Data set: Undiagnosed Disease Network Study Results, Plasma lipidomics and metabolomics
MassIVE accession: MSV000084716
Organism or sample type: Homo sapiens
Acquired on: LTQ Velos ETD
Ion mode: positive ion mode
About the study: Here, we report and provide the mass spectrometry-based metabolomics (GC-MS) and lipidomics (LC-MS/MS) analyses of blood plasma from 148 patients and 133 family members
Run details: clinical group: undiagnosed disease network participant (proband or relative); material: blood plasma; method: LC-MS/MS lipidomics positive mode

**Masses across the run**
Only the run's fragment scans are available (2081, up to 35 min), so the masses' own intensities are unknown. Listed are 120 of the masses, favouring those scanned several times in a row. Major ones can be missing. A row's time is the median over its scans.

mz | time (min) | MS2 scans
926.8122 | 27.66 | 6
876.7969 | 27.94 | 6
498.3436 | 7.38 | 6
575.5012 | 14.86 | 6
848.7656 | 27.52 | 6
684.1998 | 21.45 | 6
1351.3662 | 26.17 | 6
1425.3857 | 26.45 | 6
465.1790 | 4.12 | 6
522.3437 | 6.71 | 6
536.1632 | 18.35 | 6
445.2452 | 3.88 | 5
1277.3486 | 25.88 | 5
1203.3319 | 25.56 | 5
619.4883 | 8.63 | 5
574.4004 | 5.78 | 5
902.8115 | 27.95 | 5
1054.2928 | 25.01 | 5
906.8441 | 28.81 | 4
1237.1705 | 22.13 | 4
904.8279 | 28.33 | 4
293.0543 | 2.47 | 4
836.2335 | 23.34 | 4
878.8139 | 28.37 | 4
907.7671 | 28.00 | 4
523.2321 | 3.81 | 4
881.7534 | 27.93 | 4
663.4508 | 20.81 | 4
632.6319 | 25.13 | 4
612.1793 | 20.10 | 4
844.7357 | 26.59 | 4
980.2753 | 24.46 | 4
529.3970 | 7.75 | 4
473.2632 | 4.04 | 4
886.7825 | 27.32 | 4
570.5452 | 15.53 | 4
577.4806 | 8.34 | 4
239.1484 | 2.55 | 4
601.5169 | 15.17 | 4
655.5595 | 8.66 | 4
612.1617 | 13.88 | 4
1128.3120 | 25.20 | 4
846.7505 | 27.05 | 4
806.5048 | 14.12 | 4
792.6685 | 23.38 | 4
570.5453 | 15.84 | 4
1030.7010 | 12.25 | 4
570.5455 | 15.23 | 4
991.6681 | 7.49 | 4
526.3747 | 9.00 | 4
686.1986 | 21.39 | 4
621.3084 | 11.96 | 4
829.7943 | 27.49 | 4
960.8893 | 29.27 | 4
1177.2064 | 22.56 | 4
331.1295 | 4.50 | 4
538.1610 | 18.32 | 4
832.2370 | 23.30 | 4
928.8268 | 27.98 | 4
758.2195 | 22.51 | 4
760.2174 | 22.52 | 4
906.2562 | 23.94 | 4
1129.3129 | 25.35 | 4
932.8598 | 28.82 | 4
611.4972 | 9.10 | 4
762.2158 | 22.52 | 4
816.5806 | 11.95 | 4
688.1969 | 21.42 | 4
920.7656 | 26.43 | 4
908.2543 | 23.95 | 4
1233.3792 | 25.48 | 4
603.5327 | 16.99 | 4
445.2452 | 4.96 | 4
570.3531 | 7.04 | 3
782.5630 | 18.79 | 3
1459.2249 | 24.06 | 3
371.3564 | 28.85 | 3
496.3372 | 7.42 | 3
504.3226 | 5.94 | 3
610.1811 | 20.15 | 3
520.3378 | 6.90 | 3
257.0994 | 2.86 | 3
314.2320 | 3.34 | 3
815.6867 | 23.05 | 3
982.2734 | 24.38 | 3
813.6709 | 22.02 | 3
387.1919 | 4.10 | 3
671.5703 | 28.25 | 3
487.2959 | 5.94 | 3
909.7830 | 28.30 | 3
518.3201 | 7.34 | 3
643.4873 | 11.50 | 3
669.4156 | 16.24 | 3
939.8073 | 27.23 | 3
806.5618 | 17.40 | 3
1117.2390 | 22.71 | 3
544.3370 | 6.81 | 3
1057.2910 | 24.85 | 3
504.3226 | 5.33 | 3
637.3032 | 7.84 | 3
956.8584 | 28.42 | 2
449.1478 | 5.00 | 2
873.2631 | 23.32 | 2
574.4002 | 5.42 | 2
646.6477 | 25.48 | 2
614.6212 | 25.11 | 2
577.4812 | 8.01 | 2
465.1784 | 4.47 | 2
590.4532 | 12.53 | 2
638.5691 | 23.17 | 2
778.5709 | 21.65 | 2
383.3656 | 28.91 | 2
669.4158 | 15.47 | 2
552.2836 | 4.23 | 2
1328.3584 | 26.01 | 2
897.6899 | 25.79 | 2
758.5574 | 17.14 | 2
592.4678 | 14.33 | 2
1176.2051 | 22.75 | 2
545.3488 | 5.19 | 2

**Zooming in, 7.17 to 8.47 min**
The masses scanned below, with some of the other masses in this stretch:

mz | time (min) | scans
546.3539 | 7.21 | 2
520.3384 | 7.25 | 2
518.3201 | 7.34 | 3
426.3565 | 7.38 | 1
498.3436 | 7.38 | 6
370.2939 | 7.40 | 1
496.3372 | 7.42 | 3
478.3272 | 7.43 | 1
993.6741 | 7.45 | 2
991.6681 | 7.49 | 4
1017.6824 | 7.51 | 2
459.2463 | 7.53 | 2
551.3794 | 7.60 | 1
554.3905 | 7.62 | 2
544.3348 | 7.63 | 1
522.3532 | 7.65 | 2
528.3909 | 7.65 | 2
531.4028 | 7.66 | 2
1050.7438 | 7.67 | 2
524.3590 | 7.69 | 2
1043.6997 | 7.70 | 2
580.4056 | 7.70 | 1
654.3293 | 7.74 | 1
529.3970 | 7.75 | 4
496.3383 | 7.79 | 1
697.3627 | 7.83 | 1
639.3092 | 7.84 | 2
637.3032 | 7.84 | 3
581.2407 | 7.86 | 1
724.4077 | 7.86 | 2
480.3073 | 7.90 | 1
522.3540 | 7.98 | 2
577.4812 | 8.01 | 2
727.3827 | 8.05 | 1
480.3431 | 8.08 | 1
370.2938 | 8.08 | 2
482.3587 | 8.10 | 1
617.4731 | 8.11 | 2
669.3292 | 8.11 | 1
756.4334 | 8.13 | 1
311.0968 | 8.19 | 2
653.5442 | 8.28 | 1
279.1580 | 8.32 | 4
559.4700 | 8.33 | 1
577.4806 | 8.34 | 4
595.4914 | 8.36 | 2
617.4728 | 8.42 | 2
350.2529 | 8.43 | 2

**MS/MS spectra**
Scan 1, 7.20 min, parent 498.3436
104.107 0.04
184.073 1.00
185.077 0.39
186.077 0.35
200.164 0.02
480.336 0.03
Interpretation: Best ion formula, uncertain: C24H51NO7P+. The selected precursor is its M+2 isotope peak.

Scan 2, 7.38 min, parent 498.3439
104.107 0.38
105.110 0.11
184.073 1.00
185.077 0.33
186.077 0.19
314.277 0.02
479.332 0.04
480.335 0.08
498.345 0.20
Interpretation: Ion formula C24H51NO7P+; adduct and structure open. Likely class: Glycerophospholipids. The selected precursor is its M+2 isotope peak.

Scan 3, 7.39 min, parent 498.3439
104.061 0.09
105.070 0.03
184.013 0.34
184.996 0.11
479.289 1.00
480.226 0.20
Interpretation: Ion formula C24H51NO7P+; adduct and structure open. The selected precursor is its M+2 isotope peak.

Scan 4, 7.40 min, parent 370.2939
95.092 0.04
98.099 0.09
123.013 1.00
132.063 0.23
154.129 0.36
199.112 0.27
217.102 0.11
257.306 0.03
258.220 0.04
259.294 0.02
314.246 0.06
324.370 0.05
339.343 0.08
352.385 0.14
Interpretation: Best ion formula, uncertain: C21H40NO4+. A better scan would help confirm this. Some main peaks are unassigned, so the spectrum may be mixed.

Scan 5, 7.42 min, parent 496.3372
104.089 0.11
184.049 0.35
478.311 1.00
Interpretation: Best ion formula, uncertain: C24H51NO7P+. Some main peaks are unassigned, so the spectrum may be mixed.

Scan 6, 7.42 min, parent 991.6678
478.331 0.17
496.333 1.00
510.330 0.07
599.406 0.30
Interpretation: Ion formula C48H101N2O14P2+; adduct and structure open. A better scan would help confirm this.
Peak assignments: 478.331 = C31H44NO3+

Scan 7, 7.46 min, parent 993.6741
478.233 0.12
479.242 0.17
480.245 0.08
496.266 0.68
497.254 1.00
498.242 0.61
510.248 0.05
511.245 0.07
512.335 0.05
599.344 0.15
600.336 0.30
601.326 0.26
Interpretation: Best ion formula, uncertain: C48H101N2O14P2+. The selected precursor is its M+2 isotope peak.

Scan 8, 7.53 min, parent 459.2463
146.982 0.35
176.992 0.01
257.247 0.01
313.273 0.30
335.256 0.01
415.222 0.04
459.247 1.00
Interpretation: Tentatively C=COP(=O)(O)OCC(O)COC(=O)CCCCCCCCCCCCCCC or a related isomer (C21H41O7P, [M+Na]+).
Possible structures for C21H41O7P [M+Na]+ (probability): C=COP(=O)(O)OCC(O)COC(=O)CCCCCCCCCCCCCCC: 0.25 | CCCCCCCCCCCCCCCC(=O)OCC(O)COP1(=O)OCCO1 (in silico): 0.10 | other: 0.65
Peak assignments: 146.982 = C2H5NaO4P+ | 313.273 = C19H37O3+ | 459.247 = C21H41NaO7P+ (precursor)

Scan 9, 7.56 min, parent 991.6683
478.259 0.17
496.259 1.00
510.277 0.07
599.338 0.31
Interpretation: Ion formula C48H101N2O14P2+; adduct and structure open. A better scan would help confirm this.
Peak assignments: 478.259 = C29H36NO5+

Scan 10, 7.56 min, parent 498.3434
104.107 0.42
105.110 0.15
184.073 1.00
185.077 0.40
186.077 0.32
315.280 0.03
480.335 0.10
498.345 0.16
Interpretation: Best ion formula, uncertain: C24H51NO7P+. The selected precursor is its M+2 isotope peak.

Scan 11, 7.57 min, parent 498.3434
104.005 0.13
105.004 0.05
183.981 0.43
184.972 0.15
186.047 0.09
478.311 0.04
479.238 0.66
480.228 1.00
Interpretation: Best ion formula, uncertain: C27H48NO7+. A better scan would help confirm this. Some main peaks are unassigned, so the spectrum may be mixed.

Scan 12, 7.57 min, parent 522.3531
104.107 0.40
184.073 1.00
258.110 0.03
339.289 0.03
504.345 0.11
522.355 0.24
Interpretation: Level 3: LPC 18:1 | C26H52NO7P | [M+H]+.
Peak assignments: 104.107 = C5H14NO+ | 184.073 = C5H15NO4P+ | 504.345 = C26H51NO6P+ (loss of H2O) | 522.355 = C26H53NO7P+ (precursor)

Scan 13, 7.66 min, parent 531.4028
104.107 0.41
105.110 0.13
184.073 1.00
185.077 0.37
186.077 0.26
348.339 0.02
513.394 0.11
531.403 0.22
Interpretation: Precursor loses H2O to 513.394. Small ions: 104.107 C5H14NO+. Often a marker: 104.107 (choline); isomers are possible.

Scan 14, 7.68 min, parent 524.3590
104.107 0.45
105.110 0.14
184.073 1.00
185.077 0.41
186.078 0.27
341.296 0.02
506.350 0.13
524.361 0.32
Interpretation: Ion formula C26H53NO7P+; adduct and structure open. Likely class: Glycerophospholipids. The selected precursor is its M+2 isotope peak.

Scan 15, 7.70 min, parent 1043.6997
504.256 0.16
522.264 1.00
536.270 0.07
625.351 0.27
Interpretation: Comes out with scan 12, and the two masses fit one molecule, C26H52NO7P, as [M+H]+ there and [2M+H]+ here. The ion is then C52H105N2O14P2+.

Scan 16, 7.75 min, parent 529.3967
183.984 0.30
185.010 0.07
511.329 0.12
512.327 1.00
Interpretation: Best ion formula, uncertain: C32H53N2O4+. A better scan would help confirm this. Some main peaks are unassigned, so the spectrum may be mixed.

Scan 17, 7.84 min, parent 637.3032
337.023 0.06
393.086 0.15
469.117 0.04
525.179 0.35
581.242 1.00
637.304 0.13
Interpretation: Best ion formula, uncertain: C33H51O8P2+. This ion alone may not settle the call.
Peak assignments: 337.023 = C11H15O8P2+ | 393.086 = C15H23O8P2+ | 469.117 = C21H27O8P2+ | 525.179 = C25H35O8P2+ | 581.242 = C29H43O8P2+ (loss of C4H8) | 637.304 = C33H51O8P2+ (precursor)

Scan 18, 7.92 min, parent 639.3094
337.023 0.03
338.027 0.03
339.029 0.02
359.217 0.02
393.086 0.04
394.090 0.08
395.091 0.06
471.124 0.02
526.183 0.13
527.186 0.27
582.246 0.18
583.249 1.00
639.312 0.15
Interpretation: Precursor loses C4H8 to 583.249. Tentative formulas, best first: C31H47N2O12+, score 0.15.

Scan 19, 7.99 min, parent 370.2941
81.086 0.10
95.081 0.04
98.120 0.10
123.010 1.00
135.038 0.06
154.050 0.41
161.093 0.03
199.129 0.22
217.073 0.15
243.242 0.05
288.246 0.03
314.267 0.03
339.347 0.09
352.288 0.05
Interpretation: Best ion formula, uncertain: C21H40NO4+. A better scan would help confirm this. Some main peaks are unassigned, so the spectrum may be mixed.

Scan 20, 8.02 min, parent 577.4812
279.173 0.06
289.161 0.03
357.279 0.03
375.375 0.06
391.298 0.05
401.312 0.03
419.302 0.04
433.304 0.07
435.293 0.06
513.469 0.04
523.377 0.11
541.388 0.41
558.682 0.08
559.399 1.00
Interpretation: Ion formula C36H65O5+; adduct and structure open. A better scan would help confirm this. Some main peaks are unassigned, so the spectrum may be mixed.

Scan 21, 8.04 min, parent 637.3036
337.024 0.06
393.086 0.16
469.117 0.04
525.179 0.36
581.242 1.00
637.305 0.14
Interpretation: Best ion formula, uncertain: C33H51O8P2+. This ion alone may not settle the call.
Peak assignments: 393.086 = C15H23O8P2+ | 469.117 = C21H27O8P2+ | 525.179 = C25H35O8P2+ | 581.242 = C29H43O8P2+ (loss of C4H8) | 637.305 = C33H51O8P2+ (precursor)

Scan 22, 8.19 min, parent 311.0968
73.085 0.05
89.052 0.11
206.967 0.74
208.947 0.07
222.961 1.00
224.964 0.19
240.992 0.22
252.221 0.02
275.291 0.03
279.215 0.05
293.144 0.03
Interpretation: Reads as siloxane background ion. A better scan would help confirm this.

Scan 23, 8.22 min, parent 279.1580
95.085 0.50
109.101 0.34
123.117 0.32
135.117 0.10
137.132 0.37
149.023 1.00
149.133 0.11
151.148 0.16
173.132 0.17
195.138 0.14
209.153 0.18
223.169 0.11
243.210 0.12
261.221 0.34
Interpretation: Likely formula C16H22O4 ([M+H]+, ion C16H23O4+).
Peak assignments: 95.085 = C7H11+ | 109.101 = C8H13+ | 123.117 = C9H15+ | 135.117 = C10H15+ | 137.132 = C10H17+ | 149.023 = C8H5O3+ | 149.133 = C11H17+ | 151.148 = C11H19+ | 173.132 = C13H17+ | 195.138 = C12H19O2+ (loss of C4H4O2) | 209.153 = C13H21O2+ (loss of C3H2O2) | 223.169 = C14H23O2+ (loss of C2O2)

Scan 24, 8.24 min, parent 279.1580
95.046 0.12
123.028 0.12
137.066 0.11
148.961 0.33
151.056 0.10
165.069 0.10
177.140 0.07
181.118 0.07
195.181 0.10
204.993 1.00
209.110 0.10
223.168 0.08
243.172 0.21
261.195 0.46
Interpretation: Best ion formula, uncertain: C16H23O4+. Some main peaks are unassigned, so the spectrum may be mixed.

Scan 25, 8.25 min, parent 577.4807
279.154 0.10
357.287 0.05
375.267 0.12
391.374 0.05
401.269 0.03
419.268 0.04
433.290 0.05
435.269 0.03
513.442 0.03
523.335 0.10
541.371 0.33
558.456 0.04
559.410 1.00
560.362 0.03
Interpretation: Ion formula C36H65O5+; adduct and structure open. A better scan would help confirm this. Some main peaks are unassigned, so the spectrum may be mixed.

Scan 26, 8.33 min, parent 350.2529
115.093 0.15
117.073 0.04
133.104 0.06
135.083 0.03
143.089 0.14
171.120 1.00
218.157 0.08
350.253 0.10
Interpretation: Tentative formulas, best first: C18H40NOS2+, score 0.15.

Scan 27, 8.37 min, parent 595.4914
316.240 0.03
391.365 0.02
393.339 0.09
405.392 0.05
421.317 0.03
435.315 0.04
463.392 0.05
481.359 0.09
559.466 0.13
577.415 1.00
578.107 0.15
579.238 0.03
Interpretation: Best ion formula, uncertain: C36H67O6+. A better scan would help confirm this. Some main peaks are unassigned, so the spectrum may be mixed.

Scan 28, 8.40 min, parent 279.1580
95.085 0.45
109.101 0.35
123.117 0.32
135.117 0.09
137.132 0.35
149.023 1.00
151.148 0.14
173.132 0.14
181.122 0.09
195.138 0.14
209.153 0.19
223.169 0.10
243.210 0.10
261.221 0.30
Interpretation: Likely formula C16H22O4 ([M+H]+, ion C16H23O4+).
Peak assignments: 95.085 = C7H11+ | 109.101 = C8H13+ | 123.117 = C9H15+ | 135.117 = C10H15+ | 137.132 = C10H17+ | 149.023 = C8H5O3+ | 151.148 = C11H19+ | 173.132 = C13H17+ | 181.122 = C11H17O2+ (loss of C5H6O2) | 195.138 = C12H19O2+ (loss of C4H4O2) | 209.153 = C13H21O2+ (loss of C3H2O2) | 223.169 = C14H23O2+ (loss of C2O2)

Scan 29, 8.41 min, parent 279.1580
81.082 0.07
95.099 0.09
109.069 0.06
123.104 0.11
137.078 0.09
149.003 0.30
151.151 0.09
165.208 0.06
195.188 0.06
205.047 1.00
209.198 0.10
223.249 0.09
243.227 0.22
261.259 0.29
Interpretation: Ion formula C16H23O4+; adduct and structure open. A better scan would help confirm this. Some main peaks are unassigned, so the spectrum may be mixed.

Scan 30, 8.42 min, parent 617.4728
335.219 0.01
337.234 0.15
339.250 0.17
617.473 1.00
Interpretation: Best ion formula, uncertain: C36H66NaO6+.
Peak assignments: 335.219 = C18H32NaO4+ | 337.234 = C18H34NaO4+ | 339.250 = C18H36NaO4+ | 617.473 = C36H66NaO6+ (precursor)

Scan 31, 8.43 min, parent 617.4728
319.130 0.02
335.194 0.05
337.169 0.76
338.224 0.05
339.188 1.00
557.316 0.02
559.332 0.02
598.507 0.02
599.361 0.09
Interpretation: Best ion formula, uncertain: C36H66NaO6+. A better scan would help confirm this.

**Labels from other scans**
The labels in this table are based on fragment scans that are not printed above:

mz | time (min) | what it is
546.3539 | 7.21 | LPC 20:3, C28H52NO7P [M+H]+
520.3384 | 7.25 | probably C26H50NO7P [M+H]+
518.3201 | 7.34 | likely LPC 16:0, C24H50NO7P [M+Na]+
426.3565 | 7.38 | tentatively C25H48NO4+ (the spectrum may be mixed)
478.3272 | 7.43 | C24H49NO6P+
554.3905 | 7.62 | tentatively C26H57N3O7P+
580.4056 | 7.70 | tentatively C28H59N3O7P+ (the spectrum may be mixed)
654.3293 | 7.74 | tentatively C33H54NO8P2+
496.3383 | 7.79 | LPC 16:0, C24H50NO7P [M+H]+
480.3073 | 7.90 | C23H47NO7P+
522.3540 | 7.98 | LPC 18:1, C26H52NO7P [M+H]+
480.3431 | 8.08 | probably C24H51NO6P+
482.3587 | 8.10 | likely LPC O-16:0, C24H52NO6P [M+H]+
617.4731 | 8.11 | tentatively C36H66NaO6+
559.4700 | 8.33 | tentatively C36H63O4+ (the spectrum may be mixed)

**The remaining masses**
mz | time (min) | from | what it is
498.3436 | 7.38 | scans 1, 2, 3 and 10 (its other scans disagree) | perhaps an isotope peak of C24H51NO7P+
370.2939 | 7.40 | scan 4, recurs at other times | tentatively C21H40NO4+ (the spectrum may be mixed) (perhaps background, or a peak's tail)
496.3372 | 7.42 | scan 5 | tentatively C24H51NO7P+ (the spectrum may be mixed)
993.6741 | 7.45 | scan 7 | perhaps an isotope peak of C48H101N2O14P2+
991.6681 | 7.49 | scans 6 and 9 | probably C48H101N2O14P2+
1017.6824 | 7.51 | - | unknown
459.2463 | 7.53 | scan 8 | tentatively C=COP(=O)(O)OCC(O)COC(=O)CCCCCCCCCCCCCCC or an isomer, C21H41O7P [M+Na]+
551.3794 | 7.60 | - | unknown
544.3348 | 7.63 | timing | probably [M+Na]+ of the molecule that gives 522.3532 (LPC 18:1)
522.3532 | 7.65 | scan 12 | LPC 18:1, C26H52NO7P [M+H]+
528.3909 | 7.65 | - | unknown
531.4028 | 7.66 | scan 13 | unknown
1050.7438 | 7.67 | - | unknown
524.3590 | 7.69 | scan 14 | perhaps an isotope peak of C26H53NO7P+
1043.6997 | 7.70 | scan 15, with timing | probably [2M+H]+ of the molecule that gives 522.3532 (LPC 18:1)
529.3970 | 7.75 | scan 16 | tentatively C32H53N2O4+ (the spectrum may be mixed)
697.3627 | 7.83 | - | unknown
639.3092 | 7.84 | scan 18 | unknown
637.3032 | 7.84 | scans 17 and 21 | tentatively C33H51O8P2+
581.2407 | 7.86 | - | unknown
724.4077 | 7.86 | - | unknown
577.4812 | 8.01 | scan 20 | probably C36H65O5+ (the spectrum may be mixed)
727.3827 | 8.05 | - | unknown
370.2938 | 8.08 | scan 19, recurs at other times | tentatively C21H40NO4+ (the spectrum may be mixed) (perhaps background, or a peak's tail)
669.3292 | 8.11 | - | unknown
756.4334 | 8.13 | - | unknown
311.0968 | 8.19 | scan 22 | probably a siloxane background ion
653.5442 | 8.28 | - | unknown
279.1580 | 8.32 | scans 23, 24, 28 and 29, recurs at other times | probably C16H22O4 [M+H]+ (perhaps background, or a peak's tail)
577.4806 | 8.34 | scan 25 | probably C36H65O5+ (the spectrum may be mixed)
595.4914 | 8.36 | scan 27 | tentatively C36H67O6+ (the spectrum may be mixed)
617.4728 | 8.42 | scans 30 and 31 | tentatively C36H66NaO6+
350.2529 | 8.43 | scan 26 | unknown

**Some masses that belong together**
- At 7.65 min, 3 masses probably come from one molecule, LPC 18:1 (C26H52NO7P): 522.3532 [M+H]+, 544.3348 [M+Na]+ and 1043.6997 [2M+H]+.